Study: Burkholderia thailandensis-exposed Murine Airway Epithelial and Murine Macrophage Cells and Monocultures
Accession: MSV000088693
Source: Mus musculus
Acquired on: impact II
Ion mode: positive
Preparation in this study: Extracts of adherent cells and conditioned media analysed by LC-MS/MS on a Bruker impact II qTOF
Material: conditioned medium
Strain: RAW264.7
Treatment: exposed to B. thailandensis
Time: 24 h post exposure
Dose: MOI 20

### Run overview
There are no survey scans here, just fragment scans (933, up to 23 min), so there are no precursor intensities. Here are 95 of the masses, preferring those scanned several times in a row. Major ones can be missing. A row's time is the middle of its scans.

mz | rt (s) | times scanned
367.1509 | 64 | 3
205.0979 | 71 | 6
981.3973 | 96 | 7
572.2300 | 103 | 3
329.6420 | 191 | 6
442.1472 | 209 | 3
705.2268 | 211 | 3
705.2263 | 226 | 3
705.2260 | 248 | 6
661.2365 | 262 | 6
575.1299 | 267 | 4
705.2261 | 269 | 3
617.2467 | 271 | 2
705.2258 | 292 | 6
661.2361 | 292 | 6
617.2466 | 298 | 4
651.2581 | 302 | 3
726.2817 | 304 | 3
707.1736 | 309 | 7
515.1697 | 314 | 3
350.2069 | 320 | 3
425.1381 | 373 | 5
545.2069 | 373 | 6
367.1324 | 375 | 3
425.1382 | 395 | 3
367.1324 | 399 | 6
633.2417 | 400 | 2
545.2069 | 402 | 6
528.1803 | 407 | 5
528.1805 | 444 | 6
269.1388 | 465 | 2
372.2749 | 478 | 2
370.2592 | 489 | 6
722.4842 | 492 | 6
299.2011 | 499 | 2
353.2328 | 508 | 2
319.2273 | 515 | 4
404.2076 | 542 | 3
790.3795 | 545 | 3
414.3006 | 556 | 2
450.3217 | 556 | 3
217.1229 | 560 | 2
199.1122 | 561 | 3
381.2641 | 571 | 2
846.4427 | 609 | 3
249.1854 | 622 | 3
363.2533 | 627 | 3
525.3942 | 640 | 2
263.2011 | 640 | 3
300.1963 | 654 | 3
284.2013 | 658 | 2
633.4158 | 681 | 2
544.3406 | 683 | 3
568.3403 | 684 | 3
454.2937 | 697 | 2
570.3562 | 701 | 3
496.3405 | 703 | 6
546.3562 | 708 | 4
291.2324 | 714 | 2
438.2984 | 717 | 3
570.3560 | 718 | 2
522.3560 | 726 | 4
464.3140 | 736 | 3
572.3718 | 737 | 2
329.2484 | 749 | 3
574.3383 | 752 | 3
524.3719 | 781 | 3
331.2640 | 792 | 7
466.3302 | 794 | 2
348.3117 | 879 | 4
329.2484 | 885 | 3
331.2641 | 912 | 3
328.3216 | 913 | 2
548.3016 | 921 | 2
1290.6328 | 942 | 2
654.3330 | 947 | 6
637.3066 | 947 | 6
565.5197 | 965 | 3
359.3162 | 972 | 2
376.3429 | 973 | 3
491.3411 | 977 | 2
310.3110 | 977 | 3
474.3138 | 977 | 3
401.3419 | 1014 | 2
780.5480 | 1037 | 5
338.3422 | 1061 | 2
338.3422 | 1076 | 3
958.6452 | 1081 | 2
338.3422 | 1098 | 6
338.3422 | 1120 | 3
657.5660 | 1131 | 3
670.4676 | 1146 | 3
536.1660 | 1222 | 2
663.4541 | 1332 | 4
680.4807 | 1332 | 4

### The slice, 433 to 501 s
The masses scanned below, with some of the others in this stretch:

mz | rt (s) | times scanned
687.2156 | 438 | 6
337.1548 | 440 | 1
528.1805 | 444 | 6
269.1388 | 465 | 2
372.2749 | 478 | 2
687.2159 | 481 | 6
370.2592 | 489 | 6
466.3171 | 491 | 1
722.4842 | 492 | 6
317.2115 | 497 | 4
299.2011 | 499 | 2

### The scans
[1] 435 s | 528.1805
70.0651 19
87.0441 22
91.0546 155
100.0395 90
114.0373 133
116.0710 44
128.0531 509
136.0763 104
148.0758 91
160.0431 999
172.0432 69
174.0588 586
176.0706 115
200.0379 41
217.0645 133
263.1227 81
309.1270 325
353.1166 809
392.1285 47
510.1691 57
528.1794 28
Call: Likely formula C26H29N3O7S ([M+H]+, ion C26H30N3O7S+).
Chance of each structure for C26H29N3O7S [M+H]+:
- 0.19 CC1(C)SC(C(NC(=O)Cc2ccccc2)C(=O)O)N(C(=O)CNC(=O)Cc2ccccc2)C1C(=O)O
- 0.81 other
Peak formulas, by exact mass:
- 91.0546: C7H7+
- 100.0395: C4H6NO2+
- 114.0373: C5H8NS+
- 116.0710: C5H10NO2+
- 128.0531: C6H10NS+
- 136.0763: C8H10NO+
- 148.0758: C9H10NO+
- 160.0431: C6H10NO2S+
- 172.0432: C7H10NO2S+
- 174.0588: C7H12NO2S+
- 176.0706: C10H10NO2+
- 200.0379: C8H10NO3S+
- 263.1227: C14H19N2OS+
- 353.1166: C16H21N2O5S+
- 392.1285: C18H22N3O5S+
- 510.1691: C26H28N3O6S+ loss of H2O
- 528.1794: C26H30N3O7S+ (precursor)

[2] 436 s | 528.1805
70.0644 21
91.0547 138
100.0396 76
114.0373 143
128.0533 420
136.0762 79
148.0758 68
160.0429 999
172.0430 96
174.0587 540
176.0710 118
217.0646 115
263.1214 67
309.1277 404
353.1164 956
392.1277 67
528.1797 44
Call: Likely formula C26H29N3O7S ([M+H]+, ion C26H30N3O7S+). Likely class: Peptidomimetics.
Chance of each structure for C26H29N3O7S [M+H]+:
- 0.19 CC1(C)SC(C(NC(=O)Cc2ccccc2)C(=O)O)N(C(=O)CNC(=O)Cc2ccccc2)C1C(=O)O
- 0.81 other
Peak formulas, by exact mass:
- 91.0547: C7H7+
- 100.0396: C4H6NO2+
- 114.0373: C5H8NS+
- 128.0533: C6H10NS+
- 136.0762: C8H10NO+
- 148.0758: C9H10NO+
- 160.0429: C6H10NO2S+
- 172.0430: C7H10NO2S+
- 174.0587: C7H12NO2S+
- 176.0710: C10H10NO2+
- 263.1214: C14H19N2OS+
- 353.1164: C16H21N2O5S+
- 392.1277: C18H22N3O5S+
- 528.1797: C26H30N3O7S+ (precursor)

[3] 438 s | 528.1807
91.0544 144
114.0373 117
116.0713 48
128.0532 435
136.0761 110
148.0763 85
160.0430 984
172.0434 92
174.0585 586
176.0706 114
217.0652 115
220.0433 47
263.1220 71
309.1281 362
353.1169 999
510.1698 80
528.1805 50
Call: Likely formula C26H29N3O7S ([M+H]+, ion C26H30N3O7S+).
Chance of each structure for C26H29N3O7S [M+H]+:
- 0.19 CC1(C)SC(C(NC(=O)Cc2ccccc2)C(=O)O)N(C(=O)CNC(=O)Cc2ccccc2)C1C(=O)O
- 0.81 other
Peak formulas, by exact mass:
- 91.0544: C7H7+
- 114.0373: C5H8NS+
- 116.0713: C5H10NO2+
- 128.0532: C6H10NS+
- 136.0761: C8H10NO+
- 148.0763: C9H10NO+
- 160.0430: C6H10NO2S+
- 172.0434: C7H10NO2S+
- 174.0585: C7H12NO2S+
- 176.0706: C10H10NO2+
- 220.0433: C11H10NO2S+
- 263.1220: C14H19N2OS+
- 510.1698: C26H28N3O6S+ loss of H2O
- 528.1805: C26H30N3O7S+ (precursor)

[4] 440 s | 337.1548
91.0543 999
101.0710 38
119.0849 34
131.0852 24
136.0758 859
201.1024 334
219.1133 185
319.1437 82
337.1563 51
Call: Ion formula C20H21N2O3+; adduct and structure open.
Peak formulas, by exact mass:
- 91.0543: C7H7+
- 136.0758: C8H10NO+
- 201.1024: C12H13N2O+
- 219.1133: C12H15N2O2+
- 319.1437: C20H19N2O2+ loss of H2O
- 337.1563: C20H21N2O3+ (precursor)

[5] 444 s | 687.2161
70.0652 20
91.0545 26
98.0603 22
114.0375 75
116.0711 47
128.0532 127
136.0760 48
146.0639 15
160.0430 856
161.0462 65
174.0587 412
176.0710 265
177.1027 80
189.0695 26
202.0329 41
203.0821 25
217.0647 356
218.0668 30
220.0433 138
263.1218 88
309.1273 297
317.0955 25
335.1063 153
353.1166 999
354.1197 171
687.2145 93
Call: Tentatively CC1(C)SC(C(NC(=O)Cc2ccccc2)C(=O)N2C(C(NC(=O)Cc3ccccc3)C(=O)O)SC(C)(C)C2C(=O)O)NC1C(=O)O or a related isomer (C32H38N4O9S2, [M+H]+).
Peak formulas, by exact mass:
- 114.0375: C5H8NS+
- 116.0711: C5H10NO2+
- 128.0532: C6H10NS+
- 136.0760: C8H10NO+
- 160.0430: C6H10NO2S+
- 174.0587: C7H12NO2S+
- 176.0710: C10H10NO2+
- 177.1027: C10H13N2O+
- 220.0433: C11H10NO2S+
- 263.1218: C14H19N2OS+
- 687.2145: C32H39N4O9S2+ (precursor)

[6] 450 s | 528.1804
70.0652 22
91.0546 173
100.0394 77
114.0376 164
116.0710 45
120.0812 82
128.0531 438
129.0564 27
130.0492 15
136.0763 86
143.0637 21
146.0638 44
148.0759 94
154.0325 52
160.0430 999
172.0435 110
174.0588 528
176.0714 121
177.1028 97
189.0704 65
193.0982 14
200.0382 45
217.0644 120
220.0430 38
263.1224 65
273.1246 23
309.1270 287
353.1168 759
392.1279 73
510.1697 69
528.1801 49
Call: Likely formula C26H29N3O7S ([M+H]+, ion C26H30N3O7S+).
Chance of each structure for C26H29N3O7S [M+H]+:
- 0.19 CC1(C)SC(C(NC(=O)Cc2ccccc2)C(=O)O)N(C(=O)CNC(=O)Cc2ccccc2)C1C(=O)O
- 0.81 other
Peak formulas, by exact mass:
- 91.0546: C7H7+
- 100.0394: C4H6NO2+
- 114.0376: C5H8NS+
- 116.0710: C5H10NO2+
- 120.0812: C8H10N+
- 128.0531: C6H10NS+
- 136.0763: C8H10NO+
- 146.0638: C6H12NOS+
- 148.0759: C9H10NO+
- 154.0325: C7H8NOS+
- 160.0430: C6H10NO2S+
- 172.0435: C7H10NO2S+
- 174.0588: C7H12NO2S+
- 176.0714: C10H10NO2+
- 177.1028: C10H13N2O+
- 200.0382: C8H10NO3S+
- 217.0644: C8H13N2O3S+
- 263.1224: C14H19N2OS+
- 392.1279: C18H22N3O5S+
- 510.1697: C26H28N3O6S+ loss of H2O
- 528.1801: C26H30N3O7S+ (precursor)

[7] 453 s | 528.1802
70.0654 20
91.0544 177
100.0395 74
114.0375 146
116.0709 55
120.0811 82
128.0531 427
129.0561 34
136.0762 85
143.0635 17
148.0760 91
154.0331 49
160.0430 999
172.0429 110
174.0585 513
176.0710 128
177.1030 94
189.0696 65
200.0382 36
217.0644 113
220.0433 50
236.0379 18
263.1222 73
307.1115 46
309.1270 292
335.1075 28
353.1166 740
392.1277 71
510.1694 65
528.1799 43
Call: Likely formula C26H29N3O7S ([M+H]+, ion C26H30N3O7S+).
Chance of each structure for C26H29N3O7S [M+H]+:
- 0.19 CC1(C)SC(C(NC(=O)Cc2ccccc2)C(=O)O)N(C(=O)CNC(=O)Cc2ccccc2)C1C(=O)O
- 0.81 other
Peak formulas, by exact mass:
- 91.0544: C7H7+
- 100.0395: C4H6NO2+
- 114.0375: C5H8NS+
- 116.0709: C5H10NO2+
- 120.0811: C8H10N+
- 128.0531: C6H10NS+
- 136.0762: C8H10NO+
- 148.0760: C9H10NO+
- 154.0331: C7H8NOS+
- 160.0430: C6H10NO2S+
- 172.0429: C7H10NO2S+
- 174.0585: C7H12NO2S+
- 176.0710: C10H10NO2+
- 177.1030: C10H13N2O+
- 217.0644: C8H13N2O3S+
- 220.0433: C11H10NO2S+
- 263.1222: C14H19N2OS+
- 353.1166: C16H21N2O5S+
- 392.1277: C18H22N3O5S+
- 510.1694: C26H28N3O6S+ loss of H2O
- 528.1799: C26H30N3O7S+ (precursor)

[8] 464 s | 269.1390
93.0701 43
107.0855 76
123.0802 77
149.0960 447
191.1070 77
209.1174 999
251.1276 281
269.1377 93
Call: Ion formula C14H21O5+; adduct and structure open.
Peak formulas, by exact mass:
- 93.0701: C7H9+
- 107.0855: C8H11+
- 123.0802: C8H11O+
- 149.0960: C10H13O+
- 191.1070: C12H15O2+ loss of C2H6O3
- 209.1174: C12H17O3+ loss of C2H4O2
- 251.1276: C14H19O4+ loss of H2O
- 269.1377: C14H21O5+ (precursor)

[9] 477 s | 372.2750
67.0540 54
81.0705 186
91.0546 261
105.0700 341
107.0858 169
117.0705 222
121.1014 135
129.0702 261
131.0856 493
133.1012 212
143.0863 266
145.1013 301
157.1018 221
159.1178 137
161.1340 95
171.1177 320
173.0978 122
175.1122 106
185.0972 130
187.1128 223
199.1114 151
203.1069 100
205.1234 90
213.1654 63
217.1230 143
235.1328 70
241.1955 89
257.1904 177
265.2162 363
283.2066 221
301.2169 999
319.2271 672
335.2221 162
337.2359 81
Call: Level 3: C20H34O5 | [M+NH4]+ | dinoprost or isomer | C(CCC=CCC1C(O)CC(O)C1C=CC(O)CCCCC)C(=O)O.
Peak formulas, by exact mass:
- 67.0540: C5H7+
- 81.0705: C6H9+
- 91.0546: C7H7+
- 105.0700: C8H9+
- 107.0858: C8H11+
- 117.0705: C9H9+
- 121.1014: C9H13+
- 129.0702: C10H9+
- 131.0856: C10H11+
- 133.1012: C10H13+
- 143.0863: C11H11+
- 145.1013: C11H13+
- 157.1018: C12H13+
- 159.1178: C12H15+
- 171.1177: C13H15+
- 185.0972: C13H13O+
- 187.1128: C13H15O+
- 203.1069: C13H15O2+
- 241.1955: C18H25+
- 257.1904: C18H25O+
- 265.2162: C17H29O2+
- 283.2066: C20H27O+
- 301.2169: C20H29O2+
- 319.2271: C20H31O3+ loss of 2 H2O + NH3

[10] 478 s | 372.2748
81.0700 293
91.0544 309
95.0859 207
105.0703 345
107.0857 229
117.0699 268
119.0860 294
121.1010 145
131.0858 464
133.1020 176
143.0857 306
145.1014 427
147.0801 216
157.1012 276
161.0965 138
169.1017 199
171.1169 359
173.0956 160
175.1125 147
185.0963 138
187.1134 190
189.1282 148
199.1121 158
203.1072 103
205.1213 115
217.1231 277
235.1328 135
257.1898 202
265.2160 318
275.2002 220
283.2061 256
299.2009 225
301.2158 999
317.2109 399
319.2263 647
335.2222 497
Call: Tentatively dinoprost, CCCCCC(O)C=CC1C(O)CC(O)C1CC=CCCCC(=O)O or a related isomer (C20H34O5, [M+NH4]+). Likely class: Fatty Acyls.
Chance of each structure for C20H34O5 [M+NH4]+:
- 0.40 dinoprost, CCCCCC(O)C=CC1C(O)CC(O)C1CC=CCCCC(=O)O
- 0.07 5-F2c-IsoP, CCCCCC=CCC1C(O)CC(O)C1C=CC(O)CCCC(=O)O
- 0.06 CCCCCC=CC(O)C1C(O)CC(O)C1CC=CCCCC(=O)O
- 0.05 CCCCCC(O)C=CC1C(O)CC2OC(CCCC(=O)O)CCC21
- 0.42 other
Peak formulas, by exact mass:
- 81.0700: C6H9+
- 91.0544: C7H7+
- 95.0859: C7H11+
- 105.0703: C8H9+
- 107.0857: C8H11+
- 117.0699: C9H9+
- 119.0860: C9H11+
- 121.1010: C9H13+
- 131.0858: C10H11+
- 133.1020: C10H13+
- 143.0857: C11H11+
- 145.1014: C11H13+
- 147.0801: C10H11O+
- 157.1012: C12H13+
- 161.0965: C11H13O+
- 169.1017: C13H13+
- 171.1169: C13H15+
- 175.1125: C12H15O+
- 185.0963: C13H13O+
- 189.1282: C13H17O+
- 199.1121: C14H15O+
- 203.1072: C13H15O2+
- 257.1898: C18H25O+
- 265.2160: C17H29O2+
- 275.2002: C18H27O2+
- 283.2061: C20H27O+
- 301.2158: C20H29O2+

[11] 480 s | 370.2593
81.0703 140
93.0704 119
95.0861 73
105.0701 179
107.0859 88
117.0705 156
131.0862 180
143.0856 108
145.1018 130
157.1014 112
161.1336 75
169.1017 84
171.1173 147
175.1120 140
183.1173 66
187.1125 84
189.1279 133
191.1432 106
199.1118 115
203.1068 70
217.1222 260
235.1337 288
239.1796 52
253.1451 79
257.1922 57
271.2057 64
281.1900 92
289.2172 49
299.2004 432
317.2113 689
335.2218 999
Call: Likely formula C20H32O5 ([M+NH4]+, ion C20H36NO5+).
Chance of each structure for C20H32O5 [M+NH4]+:
- 0.12 delta-12-Prostaglandin D2, CCCCCC(O)CC=C1C(=O)CC(O)C1CC=CCCCC(=O)O
- 0.04 Thromboxane A2, CCCCCC(O)C=CC1OC2CC(O2)C1CC=CCCCC(=O)O
- 0.84 other
Peak formulas, by exact mass:
- 81.0703: C6H9+
- 93.0704: C7H9+
- 95.0861: C7H11+
- 105.0701: C8H9+
- 107.0859: C8H11+
- 117.0705: C9H9+
- 131.0862: C10H11+
- 143.0856: C11H11+
- 145.1018: C11H13+
- 157.1014: C12H13+
- 161.1336: C12H17+
- 169.1017: C13H13+
- 171.1173: C13H15+
- 175.1120: C12H15O+
- 183.1173: C14H15+
- 187.1125: C13H15O+
- 189.1279: C13H17O+
- 191.1432: C13H19O+
- 199.1118: C14H15O+
- 203.1068: C13H15O2+
- 239.1796: C18H23+
- 253.1451: C14H21O4+
- 257.1922: C18H25O+
- 271.2057: C19H27O+
- 281.1900: C20H25O+
- 289.2172: C19H29O2+
- 299.2004: C20H27O2+
- 317.2113: C20H29O3+ loss of 2 H2O + NH3
- 335.2218: C20H31O4+ loss of H2O + NH3

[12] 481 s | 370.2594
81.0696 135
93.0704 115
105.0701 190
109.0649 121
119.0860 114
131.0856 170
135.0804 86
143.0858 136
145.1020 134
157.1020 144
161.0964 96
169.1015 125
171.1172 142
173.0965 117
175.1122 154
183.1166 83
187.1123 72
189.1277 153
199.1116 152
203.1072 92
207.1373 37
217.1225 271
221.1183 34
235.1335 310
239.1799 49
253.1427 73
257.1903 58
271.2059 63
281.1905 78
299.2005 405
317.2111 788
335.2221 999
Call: Likely formula C20H32O5 ([M+NH4]+, ion C20H36NO5+). Likely class: Fatty Acyls.
Chance of each structure for C20H32O5 [M+NH4]+:
- 0.12 delta-12-Prostaglandin D2, CCCCCC(O)CC=C1C(=O)CC(O)C1CC=CCCCC(=O)O
- 0.04 Thromboxane A2, CCCCCC(O)C=CC1OC2CC(O2)C1CC=CCCCC(=O)O
- 0.84 other
Peak formulas, by exact mass:
- 81.0696: C6H9+
- 93.0704: C7H9+
- 105.0701: C8H9+
- 109.0649: C7H9O+
- 119.0860: C9H11+
- 131.0856: C10H11+
- 135.0804: C9H11O+
- 143.0858: C11H11+
- 145.1020: C11H13+
- 157.1020: C12H13+
- 161.0964: C11H13O+
- 169.1015: C13H13+
- 171.1172: C13H15+
- 173.0965: C12H13O+
- 175.1122: C12H15O+
- 183.1166: C14H15+
- 187.1123: C13H15O+
- 189.1277: C13H17O+
- 199.1116: C14H15O+
- 203.1072: C13H15O2+
- 239.1799: C18H23+
- 257.1903: C18H25O+
- 271.2059: C19H27O+
- 281.1905: C20H25O+
- 299.2005: C20H27O2+
- 317.2111: C20H29O3+ loss of 2 H2O + NH3
- 335.2221: C20H31O4+ loss of H2O + NH3

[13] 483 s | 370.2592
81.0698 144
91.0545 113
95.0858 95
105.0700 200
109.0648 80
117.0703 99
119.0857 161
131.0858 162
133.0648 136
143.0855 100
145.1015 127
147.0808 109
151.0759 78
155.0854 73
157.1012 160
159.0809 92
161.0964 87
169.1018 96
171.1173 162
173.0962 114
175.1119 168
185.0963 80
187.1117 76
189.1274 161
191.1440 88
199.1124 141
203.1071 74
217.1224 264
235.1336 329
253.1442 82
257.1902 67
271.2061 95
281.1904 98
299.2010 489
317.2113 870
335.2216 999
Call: Likely formula C20H32O5 ([M+NH4]+, ion C20H36NO5+).
Chance of each structure for C20H32O5 [M+NH4]+:
- 0.12 delta-12-Prostaglandin D2, CCCCCC(O)CC=C1C(=O)CC(O)C1CC=CCCCC(=O)O
- 0.04 Thromboxane A2, CCCCCC(O)C=CC1OC2CC(O2)C1CC=CCCCC(=O)O
- 0.84 other
Peak formulas, by exact mass:
- 81.0698: C6H9+
- 91.0545: C7H7+
- 95.0858: C7H11+
- 105.0700: C8H9+
- 109.0648: C7H9O+
- 117.0703: C9H9+
- 119.0857: C9H11+
- 131.0858: C10H11+
- 133.0648: C9H9O+
- 143.0855: C11H11+
- 145.1015: C11H13+
- 147.0808: C10H11O+
- 151.0759: C9H11O2+
- 155.0854: C12H11+
- 157.1012: C12H13+
- 159.0809: C11H11O+
- 161.0964: C11H13O+
- 169.1018: C13H13+
- 171.1173: C13H15+
- 173.0962: C12H13O+
- 175.1119: C12H15O+
- 185.0963: C13H13O+
- 187.1117: C13H15O+
- 189.1274: C13H17O+
- 191.1440: C13H19O+
- 199.1124: C14H15O+
- 203.1071: C13H15O2+
- 253.1442: C14H21O4+
- 257.1902: C18H25O+
- 271.2061: C19H27O+
- 281.1904: C20H25O+
- 299.2010: C20H27O2+
- 317.2113: C20H29O3+ loss of 2 H2O + NH3
- 335.2216: C20H31O4+ loss of H2O + NH3

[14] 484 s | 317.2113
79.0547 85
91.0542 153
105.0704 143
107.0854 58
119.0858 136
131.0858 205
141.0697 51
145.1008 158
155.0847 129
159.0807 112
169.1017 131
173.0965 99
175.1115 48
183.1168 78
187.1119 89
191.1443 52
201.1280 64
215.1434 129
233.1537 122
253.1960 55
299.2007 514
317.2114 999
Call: Ion formula C20H29O3+; adduct and structure open.
Peak formulas, by exact mass:
- 79.0547: C6H7+
- 91.0542: C7H7+
- 105.0704: C8H9+
- 107.0854: C8H11+
- 119.0858: C9H11+
- 131.0858: C10H11+
- 141.0697: C11H9+
- 145.1008: C11H13+
- 159.0807: C11H11O+
- 169.1017: C13H13+
- 173.0965: C12H13O+
- 175.1115: C12H15O+
- 183.1168: C14H15+
- 187.1119: C13H15O+
- 191.1443: C13H19O+
- 201.1280: C14H17O+
- 215.1434: C15H19O+
- 233.1537: C15H21O2+ loss of C5H8O
- 253.1960: C19H25+ loss of CH2O2 + H2O
- 299.2007: C20H27O2+ loss of H2O
- 317.2114: C20H29O3+ (precursor)

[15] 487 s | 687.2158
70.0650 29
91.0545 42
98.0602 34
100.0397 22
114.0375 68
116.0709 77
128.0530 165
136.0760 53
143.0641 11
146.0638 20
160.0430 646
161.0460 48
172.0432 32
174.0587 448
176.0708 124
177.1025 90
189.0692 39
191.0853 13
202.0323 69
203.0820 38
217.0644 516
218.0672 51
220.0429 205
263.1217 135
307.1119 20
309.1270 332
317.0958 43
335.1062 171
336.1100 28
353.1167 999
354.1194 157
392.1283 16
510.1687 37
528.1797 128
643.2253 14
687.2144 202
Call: Tentatively CC1(C)SC(C(NC(=O)Cc2ccccc2)C(=O)N2C(C(NC(=O)Cc3ccccc3)C(=O)O)SC(C)(C)C2C(=O)O)NC1C(=O)O or a related isomer (C32H38N4O9S2, [M+H]+).
Peak formulas, by exact mass:
- 91.0545: C7H7+
- 114.0375: C5H8NS+
- 116.0709: C5H10NO2+
- 128.0530: C6H10NS+
- 136.0760: C8H10NO+
- 160.0430: C6H10NO2S+
- 174.0587: C7H12NO2S+
- 176.0708: C10H10NO2+
- 177.1025: C10H13N2O+
- 217.0644: C8H13N2O3S+
- 263.1217: C14H19N2OS+
- 687.2144: C32H39N4O9S2+ (precursor)

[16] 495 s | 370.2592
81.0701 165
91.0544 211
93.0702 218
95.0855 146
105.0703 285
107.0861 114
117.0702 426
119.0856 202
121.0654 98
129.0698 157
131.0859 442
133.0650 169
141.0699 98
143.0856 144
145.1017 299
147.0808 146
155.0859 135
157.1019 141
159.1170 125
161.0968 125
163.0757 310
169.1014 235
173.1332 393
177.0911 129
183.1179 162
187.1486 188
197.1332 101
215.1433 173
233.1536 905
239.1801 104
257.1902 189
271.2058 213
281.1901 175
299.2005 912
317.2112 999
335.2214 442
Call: Ion formula C20H36NO5+; adduct and structure open.
Peak formulas, by exact mass:
- 81.0701: C6H9+
- 91.0544: C7H7+
- 93.0702: C7H9+
- 95.0855: C7H11+
- 105.0703: C8H9+
- 107.0861: C8H11+
- 117.0702: C9H9+
- 119.0856: C9H11+
- 121.0654: C8H9O+
- 129.0698: C10H9+
- 131.0859: C10H11+
- 133.0650: C9H9O+
- 141.0699: C11H9+
- 143.0856: C11H11+
- 145.1017: C11H13+
- 147.0808: C10H11O+
- 155.0859: C12H11+
- 157.1019: C12H13+
- 159.1170: C12H15+
- 161.0968: C11H13O+
- 163.0757: C10H11O2+
- 169.1014: C13H13+
- 173.1332: C13H17+
- 177.0911: C11H13O2+
- 183.1179: C14H15+
- 187.1486: C14H19+
- 197.1332: C15H17+
- 239.1801: C18H23+
- 257.1902: C18H25O+
- 271.2058: C19H27O+
- 281.1901: C20H25O+
- 299.2005: C20H27O2+
- 317.2112: C20H29O3+ loss of 2 H2O + NH3
- 335.2214: C20H31O4+ loss of H2O + NH3

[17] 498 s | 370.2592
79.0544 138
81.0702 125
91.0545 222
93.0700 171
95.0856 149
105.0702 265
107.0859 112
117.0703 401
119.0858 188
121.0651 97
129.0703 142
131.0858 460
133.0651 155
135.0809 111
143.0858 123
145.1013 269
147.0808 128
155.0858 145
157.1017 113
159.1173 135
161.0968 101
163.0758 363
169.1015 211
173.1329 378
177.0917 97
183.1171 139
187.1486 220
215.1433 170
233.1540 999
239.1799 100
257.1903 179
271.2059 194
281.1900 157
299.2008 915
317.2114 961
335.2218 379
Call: Ion formula C20H36NO5+; adduct and structure open. Likely class: Fatty Acyls.
Peak formulas, by exact mass:
- 79.0544: C6H7+
- 81.0702: C6H9+
- 91.0545: C7H7+
- 93.0700: C7H9+
- 95.0856: C7H11+
- 105.0702: C8H9+
- 107.0859: C8H11+
- 117.0703: C9H9+
- 119.0858: C9H11+
- 121.0651: C8H9O+
- 129.0703: C10H9+
- 131.0858: C10H11+
- 133.0651: C9H9O+
- 135.0809: C9H11O+
- 143.0858: C11H11+
- 145.1013: C11H13+
- 147.0808: C10H11O+
- 155.0858: C12H11+
- 157.1017: C12H13+
- 159.1173: C12H15+
- 161.0968: C11H13O+
- 163.0758: C10H11O2+
- 169.1015: C13H13+
- 173.1329: C13H17+
- 177.0917: C11H13O2+
- 183.1171: C14H15+
- 187.1486: C14H19+
- 239.1799: C18H23+
- 257.1903: C18H25O+
- 271.2059: C19H27O+
- 281.1900: C20H25O+
- 299.2008: C20H27O2+
- 317.2114: C20H29O3+ loss of 2 H2O + NH3
- 335.2218: C20H31O4+ loss of H2O + NH3

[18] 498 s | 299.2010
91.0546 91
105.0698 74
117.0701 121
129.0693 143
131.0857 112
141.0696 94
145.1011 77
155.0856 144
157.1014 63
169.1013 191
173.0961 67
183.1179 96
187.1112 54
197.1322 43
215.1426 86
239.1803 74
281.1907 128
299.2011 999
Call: Ion formula C20H27O2+; adduct and structure open.
Chance of each structure for C20H28O3 [M+H-H2O]+:
- 0.34 15-deoxy-PGJ2, CCCCCC=CC=C1C(=O)C=CC1CC=CCCCC(=O)O
- 0.06 8-deoxy-J2-IsoP, CCCCCC1C(=O)C=CC1=CC=CCC=CCCCC(=O)O
- 0.04 15-deoxy-Delta(12,14)-prostaglandin A2, CCCCCC=CC=C1C=CC(=O)C1CC=CCCCC(=O)O
- 0.56 other
Peak formulas, by exact mass:
- 91.0546: C7H7+
- 105.0698: C8H9+
- 117.0701: C9H9+
- 129.0693: C10H9+
- 131.0857: C10H11+
- 141.0696: C11H9+
- 145.1011: C11H13+
- 155.0856: C12H11+
- 157.1014: C12H13+
- 169.1013: C13H13+
- 173.0961: C12H13O+
- 183.1179: C14H15+
- 197.1322: C15H17+
- 239.1803: C18H23+ loss of C2H4O2
- 281.1907: C20H25O+ loss of H2O
- 299.2011: C20H27O2+ (precursor)

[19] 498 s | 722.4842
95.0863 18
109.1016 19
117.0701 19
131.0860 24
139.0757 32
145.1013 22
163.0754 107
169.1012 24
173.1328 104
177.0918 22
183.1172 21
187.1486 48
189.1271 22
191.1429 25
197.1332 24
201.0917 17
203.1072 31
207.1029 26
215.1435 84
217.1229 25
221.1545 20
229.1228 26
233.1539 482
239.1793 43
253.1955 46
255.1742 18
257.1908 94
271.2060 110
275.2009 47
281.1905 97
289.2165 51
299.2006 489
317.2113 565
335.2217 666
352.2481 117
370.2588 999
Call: This mass peaks at the same time as that of scan 11, and the two masses fit one molecule, C20H32O5, as [M+NH4]+ there and [2M+NH4]+ here. Likely Prostaglandin E2, CCCCCC(O)C=CC1C(O)CC(=O)C1CC=CCCCC(=O)O or a close isomer (C20H32O5, [2M+NH4]+). This ion alone may not settle the call.
Peak formulas, by exact mass:
- 163.0754: C10H11O2+
- 173.1328: C13H17+
- 187.1486: C14H19+
- 215.1435: C15H19O+
- 233.1539: C15H21O2+
- 239.1793: C18H23+
- 253.1955: C19H25+
- 257.1908: C18H25O+
- 271.2060: C19H27O+
- 275.2009: C18H27O2+
- 281.1905: C20H25O+
- 289.2165: C19H29O2+
- 299.2006: C20H27O2+
- 317.2113: C20H29O3+
- 335.2217: C20H31O4+
- 352.2481: C20H34NO4+
- 370.2588: C20H36NO5+

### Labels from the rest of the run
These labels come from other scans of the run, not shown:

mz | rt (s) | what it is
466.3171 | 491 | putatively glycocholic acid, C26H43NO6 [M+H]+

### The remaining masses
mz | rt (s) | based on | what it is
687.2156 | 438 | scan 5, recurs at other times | tentatively CC1(C)SC(C(NC(=O)Cc2ccccc2)C(=O)N2C(C(NC(=O)Cc3ccccc3)C(=O)O)SC(C)(C)C2C(=O)O)NC1C(=O)O or an isomer, C32H38N4O9S2 [M+H]+ (perhaps background, or a peak's tail)
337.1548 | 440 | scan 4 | C20H21N2O3+
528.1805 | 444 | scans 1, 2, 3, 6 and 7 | probably C26H29N3O7S [M+H]+
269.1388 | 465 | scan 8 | C14H21O5+
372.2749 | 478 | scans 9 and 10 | tentatively dinoprost or an isomer, C20H34O5 [M+NH4]+
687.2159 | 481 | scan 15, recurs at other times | tentatively CC1(C)SC(C(NC(=O)Cc2ccccc2)C(=O)N2C(C(NC(=O)Cc3ccccc3)C(=O)O)SC(C)(C)C2C(=O)O)NC1C(=O)O or an isomer, C32H38N4O9S2 [M+H]+ (perhaps background, or a peak's tail)
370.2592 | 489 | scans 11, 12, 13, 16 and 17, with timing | probably [M+NH4]+ of the molecule that gives 722.4842 (likely Prostaglandin E2 or an isomer)
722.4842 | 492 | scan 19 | likely Prostaglandin E2 or an isomer, C20H32O5 [2M+NH4]+
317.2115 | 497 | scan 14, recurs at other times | C20H29O3+ (perhaps background, or a peak's tail)
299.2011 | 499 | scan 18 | C20H27O2+

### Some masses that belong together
- At 492 s, 2 masses probably come from one molecule, likely Prostaglandin E2 or an isomer (C20H32O5): 722.4842 [2M+NH4]+ and 370.2592 [M+NH4]+.